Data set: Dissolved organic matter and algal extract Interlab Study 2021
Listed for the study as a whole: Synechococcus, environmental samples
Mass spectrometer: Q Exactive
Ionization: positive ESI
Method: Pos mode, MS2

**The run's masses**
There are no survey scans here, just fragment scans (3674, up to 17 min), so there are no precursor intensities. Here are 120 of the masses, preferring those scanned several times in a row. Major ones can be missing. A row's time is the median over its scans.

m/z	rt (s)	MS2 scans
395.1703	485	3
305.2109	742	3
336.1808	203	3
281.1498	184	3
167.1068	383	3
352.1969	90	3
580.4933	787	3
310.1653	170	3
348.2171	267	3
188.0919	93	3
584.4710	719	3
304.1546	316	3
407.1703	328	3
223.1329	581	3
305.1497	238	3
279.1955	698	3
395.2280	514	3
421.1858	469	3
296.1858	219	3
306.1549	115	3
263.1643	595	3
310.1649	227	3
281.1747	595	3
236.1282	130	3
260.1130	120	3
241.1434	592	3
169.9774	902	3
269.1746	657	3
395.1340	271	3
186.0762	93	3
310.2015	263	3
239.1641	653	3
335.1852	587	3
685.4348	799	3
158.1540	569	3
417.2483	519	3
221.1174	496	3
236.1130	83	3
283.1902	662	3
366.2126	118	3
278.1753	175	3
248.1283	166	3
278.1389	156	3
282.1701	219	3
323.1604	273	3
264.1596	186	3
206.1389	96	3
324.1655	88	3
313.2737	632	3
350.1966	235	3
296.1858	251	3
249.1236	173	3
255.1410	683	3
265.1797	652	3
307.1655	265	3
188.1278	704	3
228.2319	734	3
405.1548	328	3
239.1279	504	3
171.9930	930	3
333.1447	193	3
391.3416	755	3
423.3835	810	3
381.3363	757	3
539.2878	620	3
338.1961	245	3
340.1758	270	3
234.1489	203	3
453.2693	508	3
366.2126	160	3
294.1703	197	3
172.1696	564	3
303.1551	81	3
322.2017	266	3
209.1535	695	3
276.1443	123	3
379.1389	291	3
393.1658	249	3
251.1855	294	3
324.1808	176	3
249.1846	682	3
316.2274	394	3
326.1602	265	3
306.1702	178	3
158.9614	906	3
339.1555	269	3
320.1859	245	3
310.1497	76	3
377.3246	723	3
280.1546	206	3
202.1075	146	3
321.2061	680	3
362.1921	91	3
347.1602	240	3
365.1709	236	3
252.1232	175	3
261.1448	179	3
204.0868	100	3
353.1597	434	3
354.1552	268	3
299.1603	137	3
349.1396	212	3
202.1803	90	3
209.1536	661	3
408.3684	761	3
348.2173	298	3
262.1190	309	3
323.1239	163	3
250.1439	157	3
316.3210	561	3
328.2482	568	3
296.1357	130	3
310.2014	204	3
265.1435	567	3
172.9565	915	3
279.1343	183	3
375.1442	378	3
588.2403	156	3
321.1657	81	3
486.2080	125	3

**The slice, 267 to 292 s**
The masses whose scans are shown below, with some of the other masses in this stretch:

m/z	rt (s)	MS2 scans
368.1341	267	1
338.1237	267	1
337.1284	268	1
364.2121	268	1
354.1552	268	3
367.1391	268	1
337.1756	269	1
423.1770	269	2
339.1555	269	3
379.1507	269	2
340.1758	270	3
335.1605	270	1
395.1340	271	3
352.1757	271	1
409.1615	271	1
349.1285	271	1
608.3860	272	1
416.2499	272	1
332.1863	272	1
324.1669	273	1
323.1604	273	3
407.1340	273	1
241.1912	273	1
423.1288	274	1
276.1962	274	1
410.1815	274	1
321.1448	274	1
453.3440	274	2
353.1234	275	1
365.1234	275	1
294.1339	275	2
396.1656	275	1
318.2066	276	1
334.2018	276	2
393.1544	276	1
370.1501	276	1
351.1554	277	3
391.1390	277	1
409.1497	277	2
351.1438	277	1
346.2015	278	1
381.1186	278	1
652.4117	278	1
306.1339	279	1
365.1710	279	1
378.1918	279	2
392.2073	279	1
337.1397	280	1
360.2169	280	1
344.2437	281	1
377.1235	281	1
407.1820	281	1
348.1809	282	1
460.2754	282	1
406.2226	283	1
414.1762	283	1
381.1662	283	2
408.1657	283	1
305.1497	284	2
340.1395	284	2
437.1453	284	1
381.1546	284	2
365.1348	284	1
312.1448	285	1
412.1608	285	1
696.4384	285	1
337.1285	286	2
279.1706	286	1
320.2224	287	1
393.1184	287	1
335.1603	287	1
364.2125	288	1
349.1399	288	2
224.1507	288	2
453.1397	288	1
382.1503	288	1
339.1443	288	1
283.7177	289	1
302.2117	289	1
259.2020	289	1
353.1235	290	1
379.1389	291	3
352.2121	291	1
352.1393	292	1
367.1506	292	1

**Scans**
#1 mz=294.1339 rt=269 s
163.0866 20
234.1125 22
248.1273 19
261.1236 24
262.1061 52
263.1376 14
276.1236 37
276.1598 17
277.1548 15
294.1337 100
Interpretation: Best ion formula, uncertain: C15H20NO5+.
Fragment ions: m/z 294.1337 C15H20NO5+ (precursor); m/z 276.1236 C15H18NO4+ (loss of H2O); m/z 234.1125 C13H16NO3+ (loss of C2H4O2)

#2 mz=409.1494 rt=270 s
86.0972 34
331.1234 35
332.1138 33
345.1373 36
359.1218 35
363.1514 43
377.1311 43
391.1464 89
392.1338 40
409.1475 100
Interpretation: Small ions: 86.0972 C5H12N+. Often a marker: 86.0972 (leucine or isoleucine immonium); isomers are possible. No formula scored well. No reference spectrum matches.

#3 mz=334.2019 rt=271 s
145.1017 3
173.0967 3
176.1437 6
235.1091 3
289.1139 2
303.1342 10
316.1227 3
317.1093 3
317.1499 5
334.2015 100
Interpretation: Best ion formula, uncertain: C19H28NO4+.
Fragment ions: m/z 334.2015 C19H28NO4+ (precursor); m/z 176.1437 C12H18N+ (loss of C7H10O4); m/z 173.0967 C12H13O+ (loss of C7H15NO3); m/z 145.1017 C11H13+ (loss of C8H15NO4)

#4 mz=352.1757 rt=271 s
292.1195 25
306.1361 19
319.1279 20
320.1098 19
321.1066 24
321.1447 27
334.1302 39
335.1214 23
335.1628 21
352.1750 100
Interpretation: The ion is C18H26NO6+.
Fragment ions: m/z 352.1750 C18H26NO6+ (precursor); m/z 292.1195 C15H18NO5+ (loss of C3H8O)

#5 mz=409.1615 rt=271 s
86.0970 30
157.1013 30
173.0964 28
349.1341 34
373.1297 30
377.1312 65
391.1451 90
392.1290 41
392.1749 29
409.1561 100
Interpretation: Small ions: 157.1013 C12H13+, 86.0970 C5H12N+. Often a marker: 86.0970 (leucine or isoleucine immonium); isomers are possible. No formula scored well. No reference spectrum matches.

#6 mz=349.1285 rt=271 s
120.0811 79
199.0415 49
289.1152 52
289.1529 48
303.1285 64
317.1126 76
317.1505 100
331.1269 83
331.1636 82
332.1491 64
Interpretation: Likely metal adduct ion.

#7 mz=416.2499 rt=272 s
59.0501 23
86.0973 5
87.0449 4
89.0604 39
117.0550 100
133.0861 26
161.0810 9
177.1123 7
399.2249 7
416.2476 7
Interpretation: [M+NH4]+ of C17H34O10; best candidate, uncertain: COC(=O)COCCOCCOCCOCCOCCOCCOCCO.
Ranked candidates for C17H34O10 [M+NH4]+: COC(=O)COCCOCCOCCOCCOCCOCCOCCO 0.68; O=C(O)CCOCCOCCOCCOCCOCCOCCOCCO 0.04; none of these 0.28
Fragment ions: m/z 416.2476 C17H38NO10+ (precursor); m/z 399.2249 C17H35O10+ (loss of NH3); m/z 177.1123 C8H17O4+; m/z 161.0810 C7H13O4+; m/z 117.0550 C5H9O3+; m/z 89.0604 C4H9O2+; m/z 87.0449 C4H7O2+; m/z 59.0501 C3H7O+

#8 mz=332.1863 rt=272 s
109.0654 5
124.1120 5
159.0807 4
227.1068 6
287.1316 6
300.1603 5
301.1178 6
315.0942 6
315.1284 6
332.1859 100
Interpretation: Best ion formula, uncertain: C19H26NO4+.
Fragment ions: m/z 332.1859 C19H26NO4+ (precursor); m/z 300.1603 C18H22NO3+ (loss of CH4O); m/z 227.1068 C15H15O2+ (loss of C4H11NO2); m/z 159.0807 C11H11O+ (loss of C8H15NO3); m/z 109.0654 C7H9O+

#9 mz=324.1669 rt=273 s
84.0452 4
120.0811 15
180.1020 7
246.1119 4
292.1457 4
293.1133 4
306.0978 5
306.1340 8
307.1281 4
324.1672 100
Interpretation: Small ions: 120.0811 C8H10N+, 84.0452 C4H6NO+. Often a marker: 120.0811 (phenylalanine immonium), 84.0452 (glutamate or glutamine fragment); isomers are possible. No formula scored well. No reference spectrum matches.

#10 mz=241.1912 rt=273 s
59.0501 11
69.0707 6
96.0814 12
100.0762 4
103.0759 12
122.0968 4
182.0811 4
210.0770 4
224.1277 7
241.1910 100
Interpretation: Small ions: 122.0968 C8H12N+, 103.0759 C5H11O2+, 100.0762 C5H10NO+, 96.0814 C6H10N+, 69.0707 C5H9+. No formula scored well. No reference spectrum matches.

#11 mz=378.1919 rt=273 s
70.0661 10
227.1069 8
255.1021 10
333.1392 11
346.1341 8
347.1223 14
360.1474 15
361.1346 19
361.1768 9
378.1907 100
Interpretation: Best ion formula, uncertain: C20H28NO6+. This scan alone may not settle the call.

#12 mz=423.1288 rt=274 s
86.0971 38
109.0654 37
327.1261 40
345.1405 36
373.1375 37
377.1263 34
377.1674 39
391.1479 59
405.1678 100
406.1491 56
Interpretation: Small ions: 109.0654 C7H9O+, 86.0971 C5H12N+. Often a marker: 86.0971 (leucine or isoleucine immonium); isomers are possible. No formula scored well. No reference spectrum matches.

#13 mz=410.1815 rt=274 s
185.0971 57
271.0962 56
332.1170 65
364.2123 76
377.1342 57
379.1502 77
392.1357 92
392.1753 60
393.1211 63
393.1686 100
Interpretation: Best ion formula, uncertain: C20H28NO8+. Another ion of the same compound would help confirm this.
Fragment ions: m/z 185.0971 C13H13O+

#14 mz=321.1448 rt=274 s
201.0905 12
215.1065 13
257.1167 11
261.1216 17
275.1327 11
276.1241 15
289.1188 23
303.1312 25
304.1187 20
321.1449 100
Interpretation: Best ion formula, uncertain: C16H21N2O5+.
Ranked candidates for C16H20N2O5 [M+H]+: CC1CCC2C(OC(=O)C23CCN=N3)C(C)(O)C12C=CC(=O)O2 0.06; CC1CCC2C(OC(=O)C23CCN=N3)C2(C)OC(=O)C=CC12O 0.05; none of these 0.89
Fragment ions: m/z 321.1449 C16H21N2O5+ (precursor); m/z 304.1187 C16H18NO5+ (loss of NH3); m/z 289.1188 C15H17N2O4+ (loss of CH4O); m/z 276.1241 C15H18NO4+ (loss of CH3NO); m/z 215.1065 C14H15O2+ (loss of C2H6N2O3)

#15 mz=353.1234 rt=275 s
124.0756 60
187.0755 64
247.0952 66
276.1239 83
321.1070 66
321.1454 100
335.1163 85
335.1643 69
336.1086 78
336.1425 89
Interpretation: C17H21O8+; most likely C17H20O8 as [M+H]+. No structure assigned.

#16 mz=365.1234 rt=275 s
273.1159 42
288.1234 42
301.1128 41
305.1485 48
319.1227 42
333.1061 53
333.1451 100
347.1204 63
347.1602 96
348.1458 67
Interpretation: The ion is C18H21O8+. This scan alone may not settle the call.

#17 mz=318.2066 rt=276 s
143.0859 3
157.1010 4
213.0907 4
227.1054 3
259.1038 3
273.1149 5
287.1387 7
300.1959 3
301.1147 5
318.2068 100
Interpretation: Best ion formula, uncertain: C19H28NO3+.
Fragment ions: m/z 318.2068 C19H28NO3+ (precursor); m/z 300.1959 C19H26NO2+ (loss of H2O); m/z 157.1010 C12H13+ (loss of C7H15NO3); m/z 143.0859 C11H11+ (loss of C8H17NO3)

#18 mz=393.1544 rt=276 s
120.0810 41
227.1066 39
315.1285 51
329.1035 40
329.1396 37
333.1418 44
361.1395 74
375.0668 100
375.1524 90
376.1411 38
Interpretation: Losses from the precursor: CH2O2 + H2O to 329.1396. Small ions: 120.0810 C8H10N+. Often a marker: 120.0810 (phenylalanine immonium); isomers are possible. No formula scored well. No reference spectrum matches.

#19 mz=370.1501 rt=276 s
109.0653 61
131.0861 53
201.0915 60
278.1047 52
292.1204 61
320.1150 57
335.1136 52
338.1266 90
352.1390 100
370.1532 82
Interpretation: Elutes with scan 15, and the two masses fit one molecule, C17H20O8, as [M+H]+ there and [M+NH4]+ here. So this ion is probably C17H24NO8+.
Fragment ions: m/z 370.1532 C17H24NO8+ (precursor); m/z 352.1390 C17H22NO7+ (loss of H2O); m/z 335.1136 C17H19O7+ (loss of H2O + NH3); m/z 320.1150 C16H18NO6+; m/z 201.0915 C13H13O2+ (loss of C4H11NO6); m/z 131.0861 C10H11+; m/z 109.0653 C7H9O+

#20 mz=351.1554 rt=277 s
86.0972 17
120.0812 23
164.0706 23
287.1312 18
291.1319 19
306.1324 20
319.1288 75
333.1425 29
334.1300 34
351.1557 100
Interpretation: Best ion formula, uncertain: C17H23N2O6+.
Fragment ions: m/z 351.1557 C17H23N2O6+ (precursor); m/z 334.1300 C17H20NO6+ (loss of NH3); m/z 319.1288 C16H19N2O5+ (loss of CH4O); m/z 164.0706 C9H10NO2+ (loss of C8H13NO4); m/z 120.0812 C8H10N+; m/z 86.0972 C5H12N+

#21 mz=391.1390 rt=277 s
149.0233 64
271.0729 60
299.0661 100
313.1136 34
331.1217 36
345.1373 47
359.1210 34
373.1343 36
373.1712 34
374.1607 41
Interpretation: No formula scored well. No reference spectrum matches.

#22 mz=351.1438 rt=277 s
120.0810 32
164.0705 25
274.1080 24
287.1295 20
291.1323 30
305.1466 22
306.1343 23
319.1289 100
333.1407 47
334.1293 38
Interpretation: Losses from the precursor: CH2O2 + H2O to 287.1295. Small ions: 120.0810 C8H10N+. Often a marker: 120.0810 (phenylalanine immonium); isomers are possible. No formula scored well. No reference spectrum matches.

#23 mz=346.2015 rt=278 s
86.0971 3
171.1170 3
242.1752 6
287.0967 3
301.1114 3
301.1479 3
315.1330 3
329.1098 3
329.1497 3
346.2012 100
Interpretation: Best ion formula, uncertain: C20H28NO4+.
Fragment ions: m/z 346.2012 C20H28NO4+ (precursor); m/z 242.1752 C13H24NO3+ (loss of C7H4O); m/z 171.1170 C13H15+ (loss of C7H13NO4)

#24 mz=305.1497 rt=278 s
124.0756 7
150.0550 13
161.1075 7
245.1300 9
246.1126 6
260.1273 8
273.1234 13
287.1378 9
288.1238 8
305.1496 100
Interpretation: Best ion formula, uncertain: C16H21N2O4+.
Ranked candidates for C16H20N2O4 [M+H]+: Tomaymycin, CC=C1CC2C(OC)Nc3cc(O)c(OC)cc3C(=O)N2C1 0.11; none of these 0.89
Fragment ions: m/z 305.1496 C16H21N2O4+ (precursor); m/z 288.1238 C16H18NO4+ (loss of NH3); m/z 273.1234 C15H17N2O3+ (loss of CH4O); m/z 246.1126 C14H16NO3+ (loss of C2H5NO); m/z 245.1300 C14H17N2O2+ (loss of C2H4O2); m/z 161.1075 C10H13N2+ (loss of C6H8O4); m/z 150.0550 C8H8NO2+ (loss of C8H13NO2); m/z 124.0756 C7H10NO+ (loss of C9H11NO3)

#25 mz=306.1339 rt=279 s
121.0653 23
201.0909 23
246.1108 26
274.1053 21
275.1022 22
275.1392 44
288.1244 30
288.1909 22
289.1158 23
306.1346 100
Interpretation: Best ion formula, uncertain: C16H20NO5+.
Fragment ions: m/z 306.1346 C16H20NO5+ (precursor); m/z 288.1244 C16H18NO4+ (loss of H2O); m/z 201.0909 C13H13O2+ (loss of C3H7NO3); m/z 121.0653 C8H9O+ (loss of C8H11NO4)

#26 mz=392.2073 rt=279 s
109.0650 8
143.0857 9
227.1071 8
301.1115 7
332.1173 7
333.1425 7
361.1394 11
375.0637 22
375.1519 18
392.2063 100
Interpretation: Small ions: 143.0857 C11H11+, 109.0650 C7H9O+. No formula scored well. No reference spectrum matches.

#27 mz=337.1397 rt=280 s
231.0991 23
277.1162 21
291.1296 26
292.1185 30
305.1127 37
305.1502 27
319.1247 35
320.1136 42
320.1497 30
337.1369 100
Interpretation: Best ion formula, uncertain: C16H21N2O6+. This scan alone may not settle the call.
Fragment ions: m/z 337.1369 C16H21N2O6+ (precursor); m/z 320.1136 C16H18NO6+ (loss of NH3); m/z 292.1185 C15H18NO5+ (loss of CH3NO); m/z 231.0991 C9H15N2O5+ (loss of C7H6O)

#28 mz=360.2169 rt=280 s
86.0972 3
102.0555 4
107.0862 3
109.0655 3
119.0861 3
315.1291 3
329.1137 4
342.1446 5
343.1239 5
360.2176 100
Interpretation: Best ion formula, uncertain: C21H30NO4+. This scan alone may not settle the call.
Fragment ions: m/z 360.2176 C21H30NO4+ (precursor); m/z 119.0861 C9H11+; m/z 109.0655 C7H9O+; m/z 107.0862 C8H11+; m/z 102.0555 C4H8NO2+; m/z 86.0972 C5H12N+

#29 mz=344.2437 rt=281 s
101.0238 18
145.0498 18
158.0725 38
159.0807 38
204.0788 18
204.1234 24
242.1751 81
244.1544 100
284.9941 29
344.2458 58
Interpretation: Best ion formula, uncertain: C18H34NO5+.
Fragment ions: m/z 344.2458 C18H34NO5+ (precursor); m/z 244.1544 C12H22NO4+ (loss of C6H12O); m/z 242.1751 C13H24NO3+ (loss of C5H10O2); m/z 204.1234 C9H18NO4+ (loss of C9H16O); m/z 159.0807 C11H11O+; m/z 158.0725 C11H10O+•; m/z 145.0498 C6H9O4+ (loss of C12H25NO); m/z 101.0238 C4H5O3+

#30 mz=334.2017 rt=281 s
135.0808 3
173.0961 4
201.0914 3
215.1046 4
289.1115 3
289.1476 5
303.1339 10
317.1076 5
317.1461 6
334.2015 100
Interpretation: Best ion formula, uncertain: C19H28NO4+.
Fragment ions: m/z 334.2015 C19H28NO4+ (precursor); m/z 201.0914 C13H13O2+ (loss of C6H15NO2); m/z 173.0961 C12H13O+ (loss of C7H15NO3); m/z 135.0808 C9H11O+ (loss of C10H17NO3)

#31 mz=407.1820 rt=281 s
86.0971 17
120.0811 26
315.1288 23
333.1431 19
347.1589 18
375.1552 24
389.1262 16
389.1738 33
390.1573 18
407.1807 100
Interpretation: Best ion formula, uncertain: C20H27N2O7+. Another ion of the same compound would help confirm this.
Fragment ions: m/z 407.1807 C20H27N2O7+ (precursor); m/z 390.1573 C20H24NO7+ (loss of NH3); m/z 375.1552 C19H23N2O6+ (loss of CH4O); m/z 120.0811 C8H10N+; m/z 86.0971 C5H12N+

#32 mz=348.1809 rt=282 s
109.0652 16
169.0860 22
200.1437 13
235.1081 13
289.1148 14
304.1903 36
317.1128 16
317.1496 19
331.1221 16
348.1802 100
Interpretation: Best ion formula, uncertain: C19H26NO5+.
Fragment ions: m/z 348.1802 C19H26NO5+ (precursor); m/z 200.1437 C14H18N+ (loss of C5H8O5); m/z 169.0860 C9H13O3+ (loss of C10H13NO2); m/z 109.0652 C7H9O+

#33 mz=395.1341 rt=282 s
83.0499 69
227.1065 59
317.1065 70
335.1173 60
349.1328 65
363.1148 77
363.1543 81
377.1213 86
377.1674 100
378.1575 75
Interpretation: Best ion formula, uncertain: C19H23O9+. This scan alone may not settle the call.
Fragment ions: m/z 227.1065 C15H15O2+ (loss of C4H8O7); m/z 83.0499 C5H7O+

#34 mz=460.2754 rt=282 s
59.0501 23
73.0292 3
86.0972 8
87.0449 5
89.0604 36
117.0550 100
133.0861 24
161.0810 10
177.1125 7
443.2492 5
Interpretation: [M+NH4]+ of C19H38O11, probably COC(=O)COCCOCCOCCOCCOCCOCCOCCOCCO.
Ranked candidates for C19H38O11 [M+NH4]+: COC(=O)COCCOCCOCCOCCOCCOCCOCCOCCO 0.71; O=C(O)CCOCCOCCOCCOCCOCCOCCOCCOCCO 0.05; none of these 0.24
Fragment ions: m/z 443.2492 C19H39O11+ (loss of NH3); m/z 177.1125 C8H17O4+ (*CCOCCOCCOCCO); m/z 161.0810 C7H13O4+; m/z 117.0550 C5H9O3+; m/z 89.0604 C4H9O2+ (*CCOCCO); m/z 87.0449 C4H7O2+; m/z 59.0501 C3H7O+

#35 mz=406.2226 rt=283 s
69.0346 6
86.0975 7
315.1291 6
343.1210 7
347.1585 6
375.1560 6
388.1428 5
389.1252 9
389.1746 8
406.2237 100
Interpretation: The ion is C22H32NO6+.

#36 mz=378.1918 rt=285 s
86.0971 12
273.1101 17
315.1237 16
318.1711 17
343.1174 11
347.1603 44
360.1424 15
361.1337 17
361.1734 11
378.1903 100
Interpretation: Likely metal adduct ion.

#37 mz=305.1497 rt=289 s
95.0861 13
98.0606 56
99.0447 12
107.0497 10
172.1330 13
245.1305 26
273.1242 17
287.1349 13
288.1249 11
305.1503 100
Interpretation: Best ion formula, uncertain: C16H21N2O4+.
Fragment ions: m/z 305.1503 C16H21N2O4+ (precursor); m/z 288.1249 C16H18NO4+ (loss of NH3); m/z 273.1242 C15H17N2O3+ (loss of CH4O); m/z 107.0497 C7H7O+ (loss of C9H14N2O3); m/z 99.0447 C5H7O2+; m/z 98.0606 C5H8NO+; m/z 95.0861 C7H11+

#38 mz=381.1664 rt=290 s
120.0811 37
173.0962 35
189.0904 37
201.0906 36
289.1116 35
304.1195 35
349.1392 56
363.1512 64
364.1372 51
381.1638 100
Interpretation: Best ion formula, uncertain: C18H25N2O7+. Another ion of the same compound would help confirm this.

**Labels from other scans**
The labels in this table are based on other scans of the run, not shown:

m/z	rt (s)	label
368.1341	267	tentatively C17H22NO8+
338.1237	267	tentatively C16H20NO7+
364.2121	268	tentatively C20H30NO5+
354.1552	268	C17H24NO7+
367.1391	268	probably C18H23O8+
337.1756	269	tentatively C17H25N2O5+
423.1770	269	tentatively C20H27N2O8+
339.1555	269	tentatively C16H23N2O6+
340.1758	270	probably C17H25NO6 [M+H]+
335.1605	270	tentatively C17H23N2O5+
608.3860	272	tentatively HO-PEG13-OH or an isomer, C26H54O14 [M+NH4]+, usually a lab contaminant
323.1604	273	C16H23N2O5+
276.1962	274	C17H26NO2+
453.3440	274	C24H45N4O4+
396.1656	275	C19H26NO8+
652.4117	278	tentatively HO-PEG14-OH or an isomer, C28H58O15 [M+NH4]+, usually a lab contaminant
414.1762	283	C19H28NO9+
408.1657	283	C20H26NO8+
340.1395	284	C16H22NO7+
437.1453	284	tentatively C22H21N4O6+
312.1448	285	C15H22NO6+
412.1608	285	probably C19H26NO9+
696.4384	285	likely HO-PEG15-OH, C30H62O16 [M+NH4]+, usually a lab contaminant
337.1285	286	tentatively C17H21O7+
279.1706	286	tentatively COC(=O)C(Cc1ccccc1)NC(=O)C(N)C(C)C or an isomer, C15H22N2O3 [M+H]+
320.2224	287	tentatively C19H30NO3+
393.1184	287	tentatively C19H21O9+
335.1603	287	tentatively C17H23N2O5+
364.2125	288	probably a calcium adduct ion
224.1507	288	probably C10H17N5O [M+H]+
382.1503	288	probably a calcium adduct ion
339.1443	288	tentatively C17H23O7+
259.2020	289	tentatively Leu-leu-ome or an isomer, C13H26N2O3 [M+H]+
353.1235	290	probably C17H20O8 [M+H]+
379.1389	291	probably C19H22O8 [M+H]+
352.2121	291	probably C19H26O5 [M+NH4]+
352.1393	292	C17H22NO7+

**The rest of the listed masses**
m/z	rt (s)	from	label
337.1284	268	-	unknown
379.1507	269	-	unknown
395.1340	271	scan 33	tentatively C19H23O9+
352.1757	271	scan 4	C18H26NO6+
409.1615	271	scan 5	unknown
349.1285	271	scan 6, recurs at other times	probably a metal adduct ion (perhaps background, or a peak's tail)
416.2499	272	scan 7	tentatively COC(=O)COCCOCCOCCOCCOCCOCCOCCO, C17H34O10 [M+NH4]+, usually a lab contaminant
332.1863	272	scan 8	tentatively C19H26NO4+
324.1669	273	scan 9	unknown
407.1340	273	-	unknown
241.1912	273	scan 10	unknown
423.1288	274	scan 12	unknown
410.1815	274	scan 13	tentatively C20H28NO8+
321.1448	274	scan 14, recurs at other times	tentatively C16H21N2O5+ (perhaps background, or a peak's tail)
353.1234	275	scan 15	probably C17H20O8 [M+H]+
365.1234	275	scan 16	probably C18H21O8+
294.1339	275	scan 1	tentatively C15H20NO5+
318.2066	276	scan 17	tentatively C19H28NO3+
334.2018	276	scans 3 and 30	tentatively C19H28NO4+
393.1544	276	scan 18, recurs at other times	unknown (perhaps background, or a peak's tail)
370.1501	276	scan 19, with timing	probably [M+NH4]+ of the molecule that gives 353.1234 (C17H20O8)
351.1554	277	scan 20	tentatively C17H23N2O6+
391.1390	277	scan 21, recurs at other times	unknown (perhaps background, or a peak's tail)
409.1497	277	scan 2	unknown
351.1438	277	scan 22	unknown
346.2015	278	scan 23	tentatively C20H28NO4+
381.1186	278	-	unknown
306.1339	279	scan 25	tentatively C16H20NO5+
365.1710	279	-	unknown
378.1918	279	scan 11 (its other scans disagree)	tentatively C20H28NO6+
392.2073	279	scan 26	unknown
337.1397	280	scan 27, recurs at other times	tentatively C16H21N2O6+ (perhaps background, or a peak's tail)
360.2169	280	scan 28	tentatively C21H30NO4+
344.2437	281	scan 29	tentatively C18H34NO5+
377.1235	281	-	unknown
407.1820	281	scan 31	tentatively C20H27N2O7+
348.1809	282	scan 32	tentatively C19H26NO5+
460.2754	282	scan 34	likely COC(=O)COCCOCCOCCOCCOCCOCCOCCOCCO, C19H38O11 [M+NH4]+, usually a lab contaminant
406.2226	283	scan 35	probably C22H32NO6+
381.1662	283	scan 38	tentatively C18H25N2O7+
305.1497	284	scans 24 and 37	tentatively C16H21N2O4+
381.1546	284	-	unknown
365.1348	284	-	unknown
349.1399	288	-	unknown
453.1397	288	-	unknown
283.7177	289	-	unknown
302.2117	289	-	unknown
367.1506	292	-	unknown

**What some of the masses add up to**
- At 275 s, 2 masses probably come from one molecule, C17H20O8: 353.1234 [M+H]+ and 370.1501 [M+NH4]+.